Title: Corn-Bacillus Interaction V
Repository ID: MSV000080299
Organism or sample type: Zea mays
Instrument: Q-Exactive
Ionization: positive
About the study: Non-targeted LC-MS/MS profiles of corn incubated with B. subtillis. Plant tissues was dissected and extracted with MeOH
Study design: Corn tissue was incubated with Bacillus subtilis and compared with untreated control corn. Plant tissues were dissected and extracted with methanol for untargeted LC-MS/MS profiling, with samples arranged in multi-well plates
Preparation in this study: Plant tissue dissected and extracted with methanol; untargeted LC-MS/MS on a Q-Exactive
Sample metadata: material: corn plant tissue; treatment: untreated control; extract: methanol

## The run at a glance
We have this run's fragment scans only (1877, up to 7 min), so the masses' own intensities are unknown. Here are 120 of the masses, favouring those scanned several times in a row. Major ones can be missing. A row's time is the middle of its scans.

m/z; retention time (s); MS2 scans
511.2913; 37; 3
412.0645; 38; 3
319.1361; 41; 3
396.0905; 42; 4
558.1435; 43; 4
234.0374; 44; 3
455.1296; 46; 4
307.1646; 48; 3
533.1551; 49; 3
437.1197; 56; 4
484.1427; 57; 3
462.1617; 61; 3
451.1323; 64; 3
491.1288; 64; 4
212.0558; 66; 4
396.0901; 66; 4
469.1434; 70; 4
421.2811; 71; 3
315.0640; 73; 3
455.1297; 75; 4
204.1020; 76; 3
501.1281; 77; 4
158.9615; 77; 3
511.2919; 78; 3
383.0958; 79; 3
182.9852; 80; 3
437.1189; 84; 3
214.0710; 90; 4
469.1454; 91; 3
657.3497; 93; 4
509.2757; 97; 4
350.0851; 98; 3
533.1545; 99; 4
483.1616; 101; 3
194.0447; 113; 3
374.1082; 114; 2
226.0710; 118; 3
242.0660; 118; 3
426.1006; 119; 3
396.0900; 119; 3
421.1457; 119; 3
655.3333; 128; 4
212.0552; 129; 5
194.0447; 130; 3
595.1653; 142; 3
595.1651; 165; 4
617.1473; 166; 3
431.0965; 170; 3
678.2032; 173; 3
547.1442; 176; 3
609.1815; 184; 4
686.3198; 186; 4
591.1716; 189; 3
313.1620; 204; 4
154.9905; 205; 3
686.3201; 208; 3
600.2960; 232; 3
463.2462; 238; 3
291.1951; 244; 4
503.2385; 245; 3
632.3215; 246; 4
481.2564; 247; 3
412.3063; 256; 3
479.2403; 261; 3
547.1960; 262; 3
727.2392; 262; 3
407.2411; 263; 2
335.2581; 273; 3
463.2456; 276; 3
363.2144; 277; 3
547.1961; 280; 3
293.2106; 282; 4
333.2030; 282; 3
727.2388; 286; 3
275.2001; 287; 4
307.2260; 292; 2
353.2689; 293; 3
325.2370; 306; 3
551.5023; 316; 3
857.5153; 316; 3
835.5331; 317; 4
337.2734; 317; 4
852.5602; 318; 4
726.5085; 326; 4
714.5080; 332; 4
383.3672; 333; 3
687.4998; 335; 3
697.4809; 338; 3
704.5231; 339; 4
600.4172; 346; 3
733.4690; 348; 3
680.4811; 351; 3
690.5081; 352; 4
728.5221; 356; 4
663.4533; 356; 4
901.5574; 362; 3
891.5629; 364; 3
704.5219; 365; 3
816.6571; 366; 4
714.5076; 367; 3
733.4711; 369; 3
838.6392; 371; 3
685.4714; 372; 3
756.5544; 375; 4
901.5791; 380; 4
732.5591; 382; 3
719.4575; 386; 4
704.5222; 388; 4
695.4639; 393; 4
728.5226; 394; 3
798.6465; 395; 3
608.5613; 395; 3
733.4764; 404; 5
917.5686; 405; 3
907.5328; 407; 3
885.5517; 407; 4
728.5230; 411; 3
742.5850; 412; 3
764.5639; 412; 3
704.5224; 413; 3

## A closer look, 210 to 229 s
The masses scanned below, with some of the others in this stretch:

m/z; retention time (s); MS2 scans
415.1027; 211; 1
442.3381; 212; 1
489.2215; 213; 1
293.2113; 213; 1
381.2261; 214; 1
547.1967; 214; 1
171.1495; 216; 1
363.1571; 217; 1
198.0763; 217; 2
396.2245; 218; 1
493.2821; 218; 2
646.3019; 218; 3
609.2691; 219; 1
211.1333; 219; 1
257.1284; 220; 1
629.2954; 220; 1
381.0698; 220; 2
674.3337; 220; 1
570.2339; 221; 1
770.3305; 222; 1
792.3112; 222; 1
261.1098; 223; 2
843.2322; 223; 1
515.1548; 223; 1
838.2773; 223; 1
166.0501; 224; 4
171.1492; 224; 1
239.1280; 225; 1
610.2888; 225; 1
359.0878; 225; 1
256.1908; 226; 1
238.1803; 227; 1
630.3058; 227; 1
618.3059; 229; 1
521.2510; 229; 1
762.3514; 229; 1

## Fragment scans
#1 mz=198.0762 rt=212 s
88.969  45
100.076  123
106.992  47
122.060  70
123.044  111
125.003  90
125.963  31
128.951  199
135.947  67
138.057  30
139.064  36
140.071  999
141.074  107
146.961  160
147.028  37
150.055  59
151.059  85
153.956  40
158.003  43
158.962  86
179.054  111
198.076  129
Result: Tentative composition C9H12NO4+. This spectrum alone may not be enough to confirm it.
Chance of each structure for C9H11NO4 [M+H]+: 2-hydroxy-N-(2-hydroxy-4-methoxyphenyl)acetamide, COc1ccc(NC(=O)CO)c(O)c1 0.12 | other 0.88
Fragment ions: 198.076 precursor | 150.055 C8H8NO2+ | 140.071 C7H10NO2+ | 123.044 C7H7O2+ | 122.060 C7H8NO+ | 100.076 C5H10NO+

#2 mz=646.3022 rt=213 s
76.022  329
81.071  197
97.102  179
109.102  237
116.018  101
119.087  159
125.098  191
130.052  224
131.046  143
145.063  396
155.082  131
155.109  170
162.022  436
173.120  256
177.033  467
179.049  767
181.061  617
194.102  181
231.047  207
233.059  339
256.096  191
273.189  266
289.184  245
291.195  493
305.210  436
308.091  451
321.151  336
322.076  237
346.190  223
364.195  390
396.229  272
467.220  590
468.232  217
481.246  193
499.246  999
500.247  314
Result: Fragments with one fitting formula: 81.071 C6H9+.

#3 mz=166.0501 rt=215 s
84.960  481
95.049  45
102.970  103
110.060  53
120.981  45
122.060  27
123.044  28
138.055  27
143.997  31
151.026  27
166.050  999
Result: Probably not a sample metabolite as such: calcium adduct ion, CaC2H12N3O3+.

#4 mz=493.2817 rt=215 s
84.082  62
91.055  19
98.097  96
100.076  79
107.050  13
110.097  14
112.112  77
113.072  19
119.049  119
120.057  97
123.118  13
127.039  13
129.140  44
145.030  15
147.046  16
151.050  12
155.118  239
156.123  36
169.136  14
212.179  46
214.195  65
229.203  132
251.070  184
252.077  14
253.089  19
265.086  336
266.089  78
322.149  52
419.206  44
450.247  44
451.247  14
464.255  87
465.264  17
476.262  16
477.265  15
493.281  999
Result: Tentatively O=C1C2c3cc(ccc3OC2c2ccc(O)cc2)C2CC(O)=NCCCN1CCCCNCCCN2 or a related isomer (C28H36N4O4, [M+H]+).
Chance of each structure for C28H36N4O4 [M+H]+: O=C1C2c3cc(ccc3OC2c2ccc(O)cc2)C2CC(O)=NCCCN1CCCCNCCCN2 0.35 | O=C1CC2NCCCNCCCCN(CCCN1)C(=O)C=Cc1ccc(O)c(c1)Oc1ccc2cc1 0.12 | O=C1CC2NCCCNCCCCN(CCCN1)C(=O)C1c3c(cccc32)OC1c1ccc(O)cc1 0.11 | O=C1CC2NCCCCNCCCN(CCCN1)C(=O)C1c3cc2ccc3OC1c1ccc(O)cc1 0.06 | other 0.36
Fragment ions: 493.281 precursor | 464.255 C27H34N3O4+ | 419.206 C24H27N4O3+ | 265.086 C17H13O3+ | 252.077 C14H10N3O2+ | 251.070 C16H11O3+ | 229.203 C11H25N4O+ | 155.118 C8H15N2O+ | 120.057 C8H8O+• | 119.049 C8H7O+ | 113.072 C5H9N2O+ | 112.112 C7H14N+ | 110.097 C7H12N+ | 100.076 C5H10NO+ | 98.097 C6H12N+ | 91.055 C7H7+ | 84.082 C5H10N+

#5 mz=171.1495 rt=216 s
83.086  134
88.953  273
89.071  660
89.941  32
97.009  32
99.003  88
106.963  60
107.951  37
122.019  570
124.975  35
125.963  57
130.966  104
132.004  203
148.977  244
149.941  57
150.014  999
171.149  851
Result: Tentative composition C9H19N2O+. This spectrum alone may not be enough to confirm it. Some main peaks are unassigned, so the spectrum may be mixed.

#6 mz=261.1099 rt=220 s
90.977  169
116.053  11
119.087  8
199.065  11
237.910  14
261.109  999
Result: Reads as inorganic or metal-containing ion.

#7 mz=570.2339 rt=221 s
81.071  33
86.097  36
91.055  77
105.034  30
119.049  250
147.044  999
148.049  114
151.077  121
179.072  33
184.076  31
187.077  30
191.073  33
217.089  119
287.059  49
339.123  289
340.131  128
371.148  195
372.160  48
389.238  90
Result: C30H36NO10+; most likely C30H32O10 as [M+NH4]+. No structure assigned.
Fragment ions: 372.160 C24H22NO3+ | 371.148 C21H23O6+ | 340.131 C20H20O5+• | 339.123 C20H19O5+ | 217.089 C16H11N+• | 147.044 C9H7O2+ | 119.049 C8H7O+ | 91.055 C7H7+

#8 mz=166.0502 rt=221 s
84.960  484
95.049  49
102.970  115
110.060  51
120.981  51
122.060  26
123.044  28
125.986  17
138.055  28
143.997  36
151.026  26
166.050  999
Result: Probably not a sample metabolite as such: calcium adduct ion, CaC2H12N3O3+.

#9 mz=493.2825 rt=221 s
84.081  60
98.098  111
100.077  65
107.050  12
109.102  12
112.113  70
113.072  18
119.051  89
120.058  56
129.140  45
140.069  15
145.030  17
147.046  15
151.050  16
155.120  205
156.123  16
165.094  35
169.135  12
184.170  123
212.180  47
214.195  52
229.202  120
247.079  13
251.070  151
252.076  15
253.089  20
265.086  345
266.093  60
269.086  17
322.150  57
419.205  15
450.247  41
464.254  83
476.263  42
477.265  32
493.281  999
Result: C28H37N4O4+; most likely C28H36N4O4 as [M+H]+. No structure assigned. This scan alone may not settle the call.
Chance of each structure for C28H36N4O4 [M+H]+: O=C1C2c3cc(ccc3OC2c2ccc(O)cc2)C2CC(O)=NCCCN1CCCCNCCCN2 0.27 | O=C1CC2NCCCCNCCCN(CCCN1)C(=O)C1c3cc2ccc3OC1c1ccc(O)cc1 0.06 | O=C1CC2NCCCNCCCCN(CCCN1)C(=O)C=Cc1ccc(O)c(c1)Oc1ccc2cc1 0.06 | O=C1CC2NCCCNCCCCN(CCCN1)C(=O)C1c3c(cccc32)OC1c1ccc(O)cc1 0.05 | other 0.56
Fragment ions: 493.281 precursor | 464.254 C27H34N3O4+ | 266.093 C15H12N3O2+ | 265.086 C17H13O3+ | 251.070 C16H11O3+ | 229.202 C11H25N4O+ | 184.170 C11H22NO+ | 151.050 C7H7N2O2+ | 84.081 C5H10N+

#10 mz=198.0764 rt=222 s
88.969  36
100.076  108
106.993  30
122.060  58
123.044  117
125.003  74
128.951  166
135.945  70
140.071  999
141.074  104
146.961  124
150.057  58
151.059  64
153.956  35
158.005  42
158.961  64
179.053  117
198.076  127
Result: Tentative composition C9H12NO4+. This spectrum alone may not be enough to confirm it.
Chance of each structure for C9H11NO4 [M+H]+: 2-hydroxy-N-(2-hydroxy-4-methoxyphenyl)acetamide, COc1ccc(NC(=O)CO)c(O)c1 0.12 | other 0.88
Fragment ions: 198.076 precursor | 140.071 C7H10NO2+ | 123.044 C7H7O2+ | 122.060 C7H8NO+ | 100.076 C5H10NO+

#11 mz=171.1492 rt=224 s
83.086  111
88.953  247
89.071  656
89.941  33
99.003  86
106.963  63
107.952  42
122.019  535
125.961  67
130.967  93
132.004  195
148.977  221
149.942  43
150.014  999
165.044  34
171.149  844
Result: Tentative composition C9H19N2O+. This spectrum alone may not be enough to confirm it. Some main peaks are unassigned, so the spectrum may be mixed.

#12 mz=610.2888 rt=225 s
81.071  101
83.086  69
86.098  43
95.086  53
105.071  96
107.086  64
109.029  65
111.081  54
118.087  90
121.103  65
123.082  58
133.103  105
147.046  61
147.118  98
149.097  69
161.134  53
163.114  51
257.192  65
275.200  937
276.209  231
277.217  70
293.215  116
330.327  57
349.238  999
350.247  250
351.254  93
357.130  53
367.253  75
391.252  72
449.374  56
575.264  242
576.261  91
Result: Fragments with one fitting formula: 111.081 C7H11O+, 107.086 C8H11+, 95.086 C7H11+, 83.086 C6H11+, 81.071 C6H9+.

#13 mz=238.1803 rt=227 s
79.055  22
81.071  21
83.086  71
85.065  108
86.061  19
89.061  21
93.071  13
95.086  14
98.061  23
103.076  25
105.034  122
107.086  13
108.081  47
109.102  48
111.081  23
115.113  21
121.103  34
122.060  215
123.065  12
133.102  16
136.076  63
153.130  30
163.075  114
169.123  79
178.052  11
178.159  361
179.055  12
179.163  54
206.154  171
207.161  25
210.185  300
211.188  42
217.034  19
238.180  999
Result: Tentative composition C14H24NO2+.
Fragment ions: 238.180 precursor | 210.185 C13H24NO+ | 206.154 C13H20NO+ | 178.159 C12H20N+ | 169.123 C10H17O2+ | 136.076 C8H10NO+ | 133.102 C10H13+ | 122.060 C7H8NO+ | 108.081 C7H10N+ | 105.034 C7H5O+ | 86.061 C4H8NO+ | 85.065 C5H9O+ | 83.086 C6H11+ | 81.071 C6H9+ | 79.055 C6H7+

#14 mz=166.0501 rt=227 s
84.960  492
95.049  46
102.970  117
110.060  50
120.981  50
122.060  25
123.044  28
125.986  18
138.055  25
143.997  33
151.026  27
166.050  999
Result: Probably not a sample metabolite as such: calcium adduct ion, CaC2H12N3O3+.

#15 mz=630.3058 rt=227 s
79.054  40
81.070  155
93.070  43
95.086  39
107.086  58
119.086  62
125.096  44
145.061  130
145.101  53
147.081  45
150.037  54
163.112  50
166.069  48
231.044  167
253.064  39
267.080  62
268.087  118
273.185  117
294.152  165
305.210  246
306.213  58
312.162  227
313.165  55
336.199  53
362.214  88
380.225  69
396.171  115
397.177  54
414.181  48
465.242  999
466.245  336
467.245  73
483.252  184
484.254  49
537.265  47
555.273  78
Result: Fragments with one fitting formula: 163.112 C11H15O+, 145.101 C11H13+, 145.061 C5H9N2O3+, 119.086 C9H11+, 107.086 C8H11+, 81.070 C6H9+.

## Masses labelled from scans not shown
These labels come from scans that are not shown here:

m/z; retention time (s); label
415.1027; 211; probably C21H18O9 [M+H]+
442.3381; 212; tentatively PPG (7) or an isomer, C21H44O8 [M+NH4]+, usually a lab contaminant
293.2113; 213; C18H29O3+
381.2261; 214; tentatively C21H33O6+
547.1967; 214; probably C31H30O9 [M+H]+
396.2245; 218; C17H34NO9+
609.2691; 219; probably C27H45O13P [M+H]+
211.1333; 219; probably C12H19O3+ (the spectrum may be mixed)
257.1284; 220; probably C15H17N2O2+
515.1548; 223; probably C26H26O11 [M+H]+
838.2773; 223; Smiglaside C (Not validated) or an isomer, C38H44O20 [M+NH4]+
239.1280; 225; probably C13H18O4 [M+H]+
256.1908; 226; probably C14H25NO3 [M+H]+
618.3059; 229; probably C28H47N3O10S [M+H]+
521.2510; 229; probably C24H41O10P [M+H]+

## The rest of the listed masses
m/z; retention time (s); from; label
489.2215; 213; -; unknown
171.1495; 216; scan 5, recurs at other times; tentatively C9H19N2O+ (the spectrum may be mixed) (perhaps background, or a peak's tail)
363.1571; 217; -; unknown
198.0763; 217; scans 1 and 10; tentatively C9H12NO4+
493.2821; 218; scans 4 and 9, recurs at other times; tentatively O=C1C2c3cc(ccc3OC2c2ccc(O)cc2)C2CC(O)=NCCCN1CCCCNCCCN2 or an isomer, C28H36N4O4 [M+H]+ (perhaps background, or a peak's tail)
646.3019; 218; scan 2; unknown
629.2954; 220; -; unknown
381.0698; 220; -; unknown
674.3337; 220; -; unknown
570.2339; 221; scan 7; probably C30H32O10 [M+NH4]+
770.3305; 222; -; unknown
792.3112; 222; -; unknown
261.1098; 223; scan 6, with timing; probably [M+Na]+ of the molecule that gives 239.1280 (C13H18O4)
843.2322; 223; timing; probably [M+Na]+ of the molecule that gives 838.2773 (Smiglaside C (Not validated) or an isomer)
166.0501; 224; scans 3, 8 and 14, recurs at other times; probably a calcium adduct ion (perhaps background, or a peak's tail)
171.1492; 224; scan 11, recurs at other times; tentatively C9H19N2O+ (the spectrum may be mixed) (perhaps background, or a peak's tail)
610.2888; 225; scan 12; unknown
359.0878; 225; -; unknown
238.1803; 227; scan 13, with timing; probably [M+H-H2O]+ of the molecule that gives 256.1908 (C14H25NO3)
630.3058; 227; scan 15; unknown
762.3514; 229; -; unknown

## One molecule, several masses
- At 223 s, 2 masses probably come from one molecule, Smiglaside C (Not validated) or an isomer (C38H44O20): 838.2773 [M+NH4]+ and 843.2322 [M+Na]+.
- At 225 s, 2 masses probably come from one molecule, C13H18O4: 239.1280 [M+H]+ and 261.1098 [M+Na]+.
- At 226 s, 2 masses probably come from one molecule, C14H25NO3: 256.1908 [M+H]+ and 238.1803 [M+H-H2O]+.